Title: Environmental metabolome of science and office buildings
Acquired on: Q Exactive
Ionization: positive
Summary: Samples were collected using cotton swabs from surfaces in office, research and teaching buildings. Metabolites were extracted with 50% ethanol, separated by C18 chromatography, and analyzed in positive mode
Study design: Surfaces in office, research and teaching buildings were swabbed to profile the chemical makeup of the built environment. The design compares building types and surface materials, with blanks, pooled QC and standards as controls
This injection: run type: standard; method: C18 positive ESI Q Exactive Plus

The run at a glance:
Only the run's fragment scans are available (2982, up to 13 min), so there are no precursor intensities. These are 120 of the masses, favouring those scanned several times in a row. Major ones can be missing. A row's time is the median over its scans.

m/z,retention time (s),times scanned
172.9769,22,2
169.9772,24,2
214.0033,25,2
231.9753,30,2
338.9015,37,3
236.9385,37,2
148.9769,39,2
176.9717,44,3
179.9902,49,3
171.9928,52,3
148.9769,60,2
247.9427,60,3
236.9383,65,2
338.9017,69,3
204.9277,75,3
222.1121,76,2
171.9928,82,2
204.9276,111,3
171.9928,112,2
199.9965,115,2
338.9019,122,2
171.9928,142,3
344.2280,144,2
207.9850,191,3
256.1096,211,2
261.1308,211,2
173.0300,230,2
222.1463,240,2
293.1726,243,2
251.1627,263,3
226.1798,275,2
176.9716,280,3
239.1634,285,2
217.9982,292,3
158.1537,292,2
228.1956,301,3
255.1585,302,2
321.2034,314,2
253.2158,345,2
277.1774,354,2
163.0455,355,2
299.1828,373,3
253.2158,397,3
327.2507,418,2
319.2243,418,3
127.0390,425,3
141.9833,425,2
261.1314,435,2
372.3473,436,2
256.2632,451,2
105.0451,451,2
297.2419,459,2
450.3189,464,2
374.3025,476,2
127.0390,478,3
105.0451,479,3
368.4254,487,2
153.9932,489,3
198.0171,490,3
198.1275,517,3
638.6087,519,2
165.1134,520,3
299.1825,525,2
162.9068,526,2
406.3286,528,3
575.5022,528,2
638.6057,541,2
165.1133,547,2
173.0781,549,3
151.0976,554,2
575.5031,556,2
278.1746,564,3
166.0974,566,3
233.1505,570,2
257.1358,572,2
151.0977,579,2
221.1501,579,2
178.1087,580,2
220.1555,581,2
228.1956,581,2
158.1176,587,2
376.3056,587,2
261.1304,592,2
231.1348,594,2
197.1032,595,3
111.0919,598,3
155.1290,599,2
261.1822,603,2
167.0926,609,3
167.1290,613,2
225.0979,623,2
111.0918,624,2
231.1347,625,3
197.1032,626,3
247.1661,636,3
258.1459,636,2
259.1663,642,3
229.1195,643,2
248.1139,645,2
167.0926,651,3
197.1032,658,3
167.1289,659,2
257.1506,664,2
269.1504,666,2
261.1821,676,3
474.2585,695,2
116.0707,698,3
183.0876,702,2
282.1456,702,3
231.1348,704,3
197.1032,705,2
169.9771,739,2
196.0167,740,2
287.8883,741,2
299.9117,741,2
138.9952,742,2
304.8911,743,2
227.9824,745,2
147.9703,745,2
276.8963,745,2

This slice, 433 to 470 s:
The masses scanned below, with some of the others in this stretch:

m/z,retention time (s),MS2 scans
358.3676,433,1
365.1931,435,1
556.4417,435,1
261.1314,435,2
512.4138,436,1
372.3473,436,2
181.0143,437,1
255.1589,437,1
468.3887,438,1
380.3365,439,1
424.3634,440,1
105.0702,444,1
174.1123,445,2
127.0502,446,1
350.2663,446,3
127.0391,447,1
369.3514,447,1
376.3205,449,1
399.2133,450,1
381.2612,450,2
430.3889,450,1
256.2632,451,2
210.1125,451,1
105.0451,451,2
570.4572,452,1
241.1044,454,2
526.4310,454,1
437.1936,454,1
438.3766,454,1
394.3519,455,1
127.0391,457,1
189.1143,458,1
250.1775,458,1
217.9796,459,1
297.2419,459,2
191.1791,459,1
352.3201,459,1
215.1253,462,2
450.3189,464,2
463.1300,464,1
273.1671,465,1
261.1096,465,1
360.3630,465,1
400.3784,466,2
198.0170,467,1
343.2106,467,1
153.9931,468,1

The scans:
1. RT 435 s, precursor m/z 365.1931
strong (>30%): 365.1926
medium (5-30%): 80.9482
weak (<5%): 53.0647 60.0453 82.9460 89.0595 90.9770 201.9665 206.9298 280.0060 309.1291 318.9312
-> Tentative composition C18H30NaO6+. This ion alone may not settle the call.

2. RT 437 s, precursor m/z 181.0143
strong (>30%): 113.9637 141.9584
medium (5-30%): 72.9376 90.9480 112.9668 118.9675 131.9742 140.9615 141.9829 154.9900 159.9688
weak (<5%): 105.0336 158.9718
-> Reads as inorganic or metal-containing ion.

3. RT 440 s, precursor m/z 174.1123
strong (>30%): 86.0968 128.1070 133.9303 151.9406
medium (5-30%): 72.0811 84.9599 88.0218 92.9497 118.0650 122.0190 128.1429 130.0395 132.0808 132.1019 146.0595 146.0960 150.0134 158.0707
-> C8H16NO3+; most likely C8H15NO3 as [M+H]+. No structure assigned.

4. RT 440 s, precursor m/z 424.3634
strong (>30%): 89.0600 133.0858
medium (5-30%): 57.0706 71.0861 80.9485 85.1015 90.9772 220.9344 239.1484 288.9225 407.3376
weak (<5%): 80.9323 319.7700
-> [M+NH4]+ of C22H46O6; a weak lead is Laureth-5, CCCCCCCCCCCCOCCOCCOCCOCCOCCO or something close to it. Class: Organooxygen compounds.
Peak formulas, by exact mass: 407.3376 C22H47O6+ (NH3 lost) | 239.1484 C10H23O6+ (C12H27N lost) | 85.1015 C6H13+ | 71.0861 C5H11+ | 57.0706 C4H9+

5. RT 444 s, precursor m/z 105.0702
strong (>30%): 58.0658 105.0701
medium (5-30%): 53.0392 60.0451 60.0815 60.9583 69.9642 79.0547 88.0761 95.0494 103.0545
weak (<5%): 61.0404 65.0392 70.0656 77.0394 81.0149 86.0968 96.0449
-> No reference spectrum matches. Formula: undetermined. Low-mass fragments fit 103.0545 C8H7+, 79.0547 C6H7+, 77.0394 C6H5+, 65.0392 C5H5+, 53.0392 C4H5+.

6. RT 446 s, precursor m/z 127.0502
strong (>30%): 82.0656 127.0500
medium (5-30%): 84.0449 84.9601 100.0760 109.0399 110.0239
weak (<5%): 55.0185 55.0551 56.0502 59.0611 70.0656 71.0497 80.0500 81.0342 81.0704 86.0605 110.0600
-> The ion is C5H7N2O2+.

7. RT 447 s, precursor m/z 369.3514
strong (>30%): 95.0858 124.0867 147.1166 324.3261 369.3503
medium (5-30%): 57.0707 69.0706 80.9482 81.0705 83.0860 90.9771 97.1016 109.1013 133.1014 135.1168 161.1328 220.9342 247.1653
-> Tentative composition C27H45+.

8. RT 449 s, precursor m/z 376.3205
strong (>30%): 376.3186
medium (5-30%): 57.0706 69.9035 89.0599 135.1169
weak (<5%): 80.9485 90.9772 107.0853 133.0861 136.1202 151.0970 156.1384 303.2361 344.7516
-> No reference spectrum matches. Formula: undetermined. Low-mass fragments fit 156.1384 C9H18NO+, 135.1169 C10H15+, 133.0861 C6H13O3+, 107.0853 C8H11+, 89.0599 C4H9O2+, 57.0706 C4H9+. Often a marker: 133.0861 (polyethylene glycol unit), 89.0599 (polyethylene glycol unit); isomers are possible.

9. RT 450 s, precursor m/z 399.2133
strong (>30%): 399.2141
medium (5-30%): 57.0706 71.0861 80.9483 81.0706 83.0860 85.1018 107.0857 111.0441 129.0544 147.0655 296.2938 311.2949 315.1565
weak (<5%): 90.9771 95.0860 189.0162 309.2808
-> Tentative composition C22H32NaO5+. This ion alone may not settle the call.
Peak formulas, by exact mass: 399.2141 precursor | 315.1565 C17H24NaO4+ (C5H8O lost) | 189.0162 C8H6NaO4+ | 147.0655 C6H11O4+ | 129.0544 C6H9O3+ | 111.0441 C6H7O2+ | 107.0857 C8H11+ | 95.0860 C7H11+ | 85.1018 C6H13+ | 83.0860 C6H11+ | 81.0706 C6H9+ | 71.0861 C5H11+ | 57.0706 C4H9+

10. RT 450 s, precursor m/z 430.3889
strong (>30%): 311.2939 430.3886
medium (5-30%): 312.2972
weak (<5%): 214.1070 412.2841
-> [M]+ of C25H52NO4; a weak lead is bis(2-hydroxyethyl)-methyl-(2-octadecanoyloxyethyl)azanium, CCCCCCCCCCCCCCCCCC(=O)OCC[N+](C)(CCO)CCO or something close to it.
Peak formulas, by exact mass: 430.3886 precursor | 311.2939 C20H39O2+ (C5H13NO2 lost)

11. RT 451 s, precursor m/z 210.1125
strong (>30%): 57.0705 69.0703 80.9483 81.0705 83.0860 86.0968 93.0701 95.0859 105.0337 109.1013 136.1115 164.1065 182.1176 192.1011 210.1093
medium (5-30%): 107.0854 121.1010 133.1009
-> C11H16NO3+; most likely C11H15NO3 as [M+H]+. No structure assigned.
Peak formulas, by exact mass: 182.1176 C10H16NO2+ (CO lost) | 164.1065 C10H14NO+ (CH2O2 lost) | 136.1115 C9H14N+ (C2H2O3 lost) | 133.1009 C10H13+ (CH3NO3 lost) | 121.1010 C9H13+ (C2H3NO3 lost) | 109.1013 C8H13+ (C3H3NO3 lost) | 107.0854 C8H11+ (C3H5NO3 lost) | 105.0337 C7H5O+ (C4H11NO2 lost) | 95.0859 C7H11+ (C4H5NO3 lost) | 93.0701 C7H9+ (C4H7NO3 lost) | 86.0968 C5H12N+ (C6H4O3 lost) | 83.0860 C6H11+ (C5H5NO3 lost) | 81.0705 C6H9+ (C5H7NO3 lost) | 69.0703 C5H9+ (C6H7NO3 lost) | 57.0705 C4H9+ (C7H7NO3 lost)

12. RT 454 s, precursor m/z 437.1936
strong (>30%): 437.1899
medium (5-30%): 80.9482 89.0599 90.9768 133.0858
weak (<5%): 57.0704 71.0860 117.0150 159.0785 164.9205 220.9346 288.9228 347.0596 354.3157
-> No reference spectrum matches. Formula: undetermined. Low-mass fragments fit 89.0599 C4H9O2+, 71.0860 C5H11+, 57.0704 C4H9+. Often a marker: 89.0599 (polyethylene glycol unit); isomers are possible.

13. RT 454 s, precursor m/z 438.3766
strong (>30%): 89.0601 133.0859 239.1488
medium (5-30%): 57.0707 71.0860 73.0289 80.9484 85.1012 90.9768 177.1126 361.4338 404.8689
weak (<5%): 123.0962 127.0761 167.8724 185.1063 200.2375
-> C23H52NO6+; most likely C23H48O6 as [M+NH4]+. No structure assigned. Class: Organooxygen compounds.
Candidates for C23H48O6 [M+NH4]+, with the chance of each: 2-[2-[2-[2-(2-tridecoxyethoxy)ethoxy]ethoxy]ethoxy]ethanol, CCCCCCCCCCCCCOCCOCCOCCOCCOCCO: 0.13 | CCCCCCCCCCCC(C)OCCOCCOCCOCCOCCO (in silico): 0.08 | CCCCCCCC(CCCCC)OCCOCCOCCOCCOCCO: 0.03 | something else: 0.76
Peak formulas, by exact mass: 239.1488 C10H23O6+ (C13H29N lost) | 200.2375 C13H30N+ | 127.0761 C7H11O2+ | 85.1012 C6H13+ | 73.0289 C3H5O2+ | 71.0860 C5H11+ | 57.0707 C4H9+

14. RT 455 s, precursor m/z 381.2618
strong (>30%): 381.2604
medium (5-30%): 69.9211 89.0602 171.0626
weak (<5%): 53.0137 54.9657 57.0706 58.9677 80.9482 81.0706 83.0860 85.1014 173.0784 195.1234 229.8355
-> Tentative composition C20H38NaO5+. A better scan would help confirm this.
Peak formulas, by exact mass: 381.2604 precursor | 195.1234 C8H19O5+ (C12H19Na lost) | 173.0784 C6H14NaO4+ | 171.0626 C6H12NaO4+ | 85.1014 C6H13+ | 83.0860 C6H11+ | 81.0706 C6H9+ | 57.0706 C4H9+

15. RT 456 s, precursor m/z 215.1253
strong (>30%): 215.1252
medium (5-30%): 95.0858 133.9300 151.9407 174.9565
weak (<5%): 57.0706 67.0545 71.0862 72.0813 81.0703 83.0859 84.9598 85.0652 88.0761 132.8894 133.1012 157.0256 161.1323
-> Tentative composition C9H20NaO4+. The call may need more than this one scan.

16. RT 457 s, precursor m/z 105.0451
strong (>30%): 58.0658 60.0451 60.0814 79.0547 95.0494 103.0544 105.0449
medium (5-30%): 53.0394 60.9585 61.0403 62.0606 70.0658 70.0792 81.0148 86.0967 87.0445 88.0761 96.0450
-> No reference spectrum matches. Formula: undetermined. Low-mass fragments fit 53.0394 C4H5+.

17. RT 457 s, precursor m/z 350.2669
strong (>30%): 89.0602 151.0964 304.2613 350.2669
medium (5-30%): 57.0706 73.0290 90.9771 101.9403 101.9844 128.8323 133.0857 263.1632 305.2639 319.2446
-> Tentative composition C19H37NNaO3+.
Peak formulas, by exact mass: 350.2669 precursor | 304.2613 C18H35NNaO+ (CH2O2 lost) | 263.1632 C14H24NaO3+ (C5H13N lost) | 73.0290 C3H5O2+ | 57.0706 C4H9+

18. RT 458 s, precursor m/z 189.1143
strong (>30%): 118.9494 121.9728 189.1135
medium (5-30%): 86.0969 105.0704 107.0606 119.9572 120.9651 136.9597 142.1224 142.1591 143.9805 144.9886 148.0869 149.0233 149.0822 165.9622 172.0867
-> Tentative composition C10H13N4+. A better scan would help confirm this. Much of the strong signal is not assigned to this ion.

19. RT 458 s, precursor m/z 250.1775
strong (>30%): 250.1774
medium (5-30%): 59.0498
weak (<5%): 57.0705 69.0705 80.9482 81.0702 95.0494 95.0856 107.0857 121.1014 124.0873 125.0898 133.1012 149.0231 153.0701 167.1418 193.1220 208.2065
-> [M+Na]+ of C13H25NO2; a weak lead is 13-aminotridec-8-enoic acid, NCCCCC=CCCCCCCC(=O)O or something close to it. Class: Fatty Acyls. This ion alone may not settle the call.
Peak formulas, by exact mass: 250.1774 precursor | 167.1418 C9H20NaO+ (C4H5NO lost) | 133.1012 C10H13+ | 121.1014 C9H13+ | 107.0857 C8H11+ | 95.0856 C7H11+ (C6H14NNaO2 lost) | 95.0494 C6H7O+ | 81.0702 C6H9+ (C7H16NNaO2 lost) | 69.0705 C5H9+ (C8H16NNaO2 lost) | 59.0498 C3H7O+ (C10H18NNaO lost) | 57.0705 C4H9+ (C9H16NNaO2 lost)

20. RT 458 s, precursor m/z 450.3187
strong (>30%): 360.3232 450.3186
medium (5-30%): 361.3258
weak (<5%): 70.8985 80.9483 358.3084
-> Tentative composition C24H45NNaO5+.
Peak formulas, by exact mass: 450.3186 precursor | 360.3232 C22H43NNaO+ (C2H2O4 lost) | 358.3084 C22H41NNaO+ (C2H4O4 lost)

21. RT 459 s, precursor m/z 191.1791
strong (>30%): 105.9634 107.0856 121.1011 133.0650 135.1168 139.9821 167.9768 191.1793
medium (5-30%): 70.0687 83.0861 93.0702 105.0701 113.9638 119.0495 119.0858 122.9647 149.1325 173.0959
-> The ion is C14H23+.

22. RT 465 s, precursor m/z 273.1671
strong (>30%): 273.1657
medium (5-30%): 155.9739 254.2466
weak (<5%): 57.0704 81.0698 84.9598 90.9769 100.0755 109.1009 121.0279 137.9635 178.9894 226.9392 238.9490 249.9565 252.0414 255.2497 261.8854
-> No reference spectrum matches. Formula: undetermined. Low-mass fragments fit 109.1009 C8H13+, 81.0698 C6H9+, 57.0704 C4H9+.

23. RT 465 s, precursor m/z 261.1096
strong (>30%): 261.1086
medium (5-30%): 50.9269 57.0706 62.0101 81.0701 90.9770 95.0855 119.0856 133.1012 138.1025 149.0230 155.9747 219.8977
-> Tentative composition C13H18NaO4+.

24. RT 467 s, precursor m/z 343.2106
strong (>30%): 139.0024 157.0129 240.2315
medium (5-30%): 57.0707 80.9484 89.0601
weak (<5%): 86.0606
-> [M+H]+ of C18H30O6; a weak lead is tributyl (Z)-prop-1-ene-1,2,3-tricarboxylate, CCCCOC(=O)C=C(CC(=O)OCCCC)C(=O)OCCCC or something close to it. Class: Carboxylic acids and derivatives.
Peak formulas, by exact mass: 157.0129 C6H5O5+ (C12H26O lost) | 89.0601 C4H9O2+ | 57.0707 C4H9+

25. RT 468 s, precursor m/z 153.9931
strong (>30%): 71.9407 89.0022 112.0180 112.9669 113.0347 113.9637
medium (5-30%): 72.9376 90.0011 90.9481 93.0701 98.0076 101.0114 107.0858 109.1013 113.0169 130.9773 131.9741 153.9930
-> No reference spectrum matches. Formula: undetermined.

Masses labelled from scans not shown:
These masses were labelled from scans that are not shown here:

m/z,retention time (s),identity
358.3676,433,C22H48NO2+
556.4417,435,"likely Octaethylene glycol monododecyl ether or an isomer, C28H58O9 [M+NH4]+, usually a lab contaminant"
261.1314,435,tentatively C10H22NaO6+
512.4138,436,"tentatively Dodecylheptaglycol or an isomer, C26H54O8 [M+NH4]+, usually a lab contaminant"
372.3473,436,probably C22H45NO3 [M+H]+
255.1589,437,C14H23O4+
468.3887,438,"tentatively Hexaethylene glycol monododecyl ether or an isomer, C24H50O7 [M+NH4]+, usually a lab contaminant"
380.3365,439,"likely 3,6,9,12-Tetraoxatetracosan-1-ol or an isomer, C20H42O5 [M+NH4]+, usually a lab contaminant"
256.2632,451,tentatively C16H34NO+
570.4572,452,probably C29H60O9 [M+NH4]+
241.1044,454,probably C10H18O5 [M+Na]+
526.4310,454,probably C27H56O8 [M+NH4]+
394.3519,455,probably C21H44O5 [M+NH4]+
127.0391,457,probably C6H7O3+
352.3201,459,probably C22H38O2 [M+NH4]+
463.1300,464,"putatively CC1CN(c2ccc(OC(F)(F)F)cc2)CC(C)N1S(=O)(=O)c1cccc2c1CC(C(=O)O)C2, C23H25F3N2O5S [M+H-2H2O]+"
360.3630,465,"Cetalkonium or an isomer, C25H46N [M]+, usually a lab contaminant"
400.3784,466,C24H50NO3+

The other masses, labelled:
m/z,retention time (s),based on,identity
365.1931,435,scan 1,tentatively C18H30NaO6+
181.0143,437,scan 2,probably an inorganic or metal-containing ion
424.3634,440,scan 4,"tentatively Laureth-5 or an isomer, C22H46O6 [M+NH4]+, usually a lab contaminant"
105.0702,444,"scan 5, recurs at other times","unlabelled (perhaps background, or a peak's tail)"
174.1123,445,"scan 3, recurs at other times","probably C8H15NO3 [M+H]+ (perhaps background, or a peak's tail)"
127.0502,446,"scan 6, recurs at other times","probably C5H7N2O2+ (perhaps background, or a peak's tail)"
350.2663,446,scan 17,tentatively C19H37NNaO3+
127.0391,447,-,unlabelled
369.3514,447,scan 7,tentatively C27H45+
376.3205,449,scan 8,unlabelled
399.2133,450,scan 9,tentatively C22H32NaO5+
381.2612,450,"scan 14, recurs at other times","tentatively C20H38NaO5+ (perhaps background, or a peak's tail)"
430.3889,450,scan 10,"tentatively bis(2-hydroxyethyl)-methyl-(2-octadecanoyloxyethyl)azanium or an isomer, C25H52NO4 [M]+, usually a lab contaminant"
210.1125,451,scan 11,probably C11H15NO3 [M+H]+
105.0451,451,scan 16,unlabelled
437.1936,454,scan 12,unlabelled
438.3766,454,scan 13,probably C23H48O6 [M+NH4]+
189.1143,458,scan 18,tentatively C10H13N4+ (the spectrum may be mixed)
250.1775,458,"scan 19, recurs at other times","tentatively 13-aminotridec-8-enoic acid or an isomer, C13H25NO2 [M+Na]+ (perhaps background, or a peak's tail)"
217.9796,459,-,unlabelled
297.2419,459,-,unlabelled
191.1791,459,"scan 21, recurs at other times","probably C14H23+ (perhaps background, or a peak's tail)"
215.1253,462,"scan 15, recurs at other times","tentatively C9H20NaO4+ (perhaps background, or a peak's tail)"
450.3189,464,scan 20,tentatively C24H45NNaO5+
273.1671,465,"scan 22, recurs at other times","unlabelled (perhaps background, or a peak's tail)"
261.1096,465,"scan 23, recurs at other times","tentatively C13H18NaO4+ (perhaps background, or a peak's tail)"
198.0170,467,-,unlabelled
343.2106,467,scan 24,"tentatively tributyl (Z)-prop-1-ene-1,2,3-tricarboxylate or an isomer, C18H30O6 [M+H]+, usually a lab contaminant"
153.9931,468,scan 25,unlabelled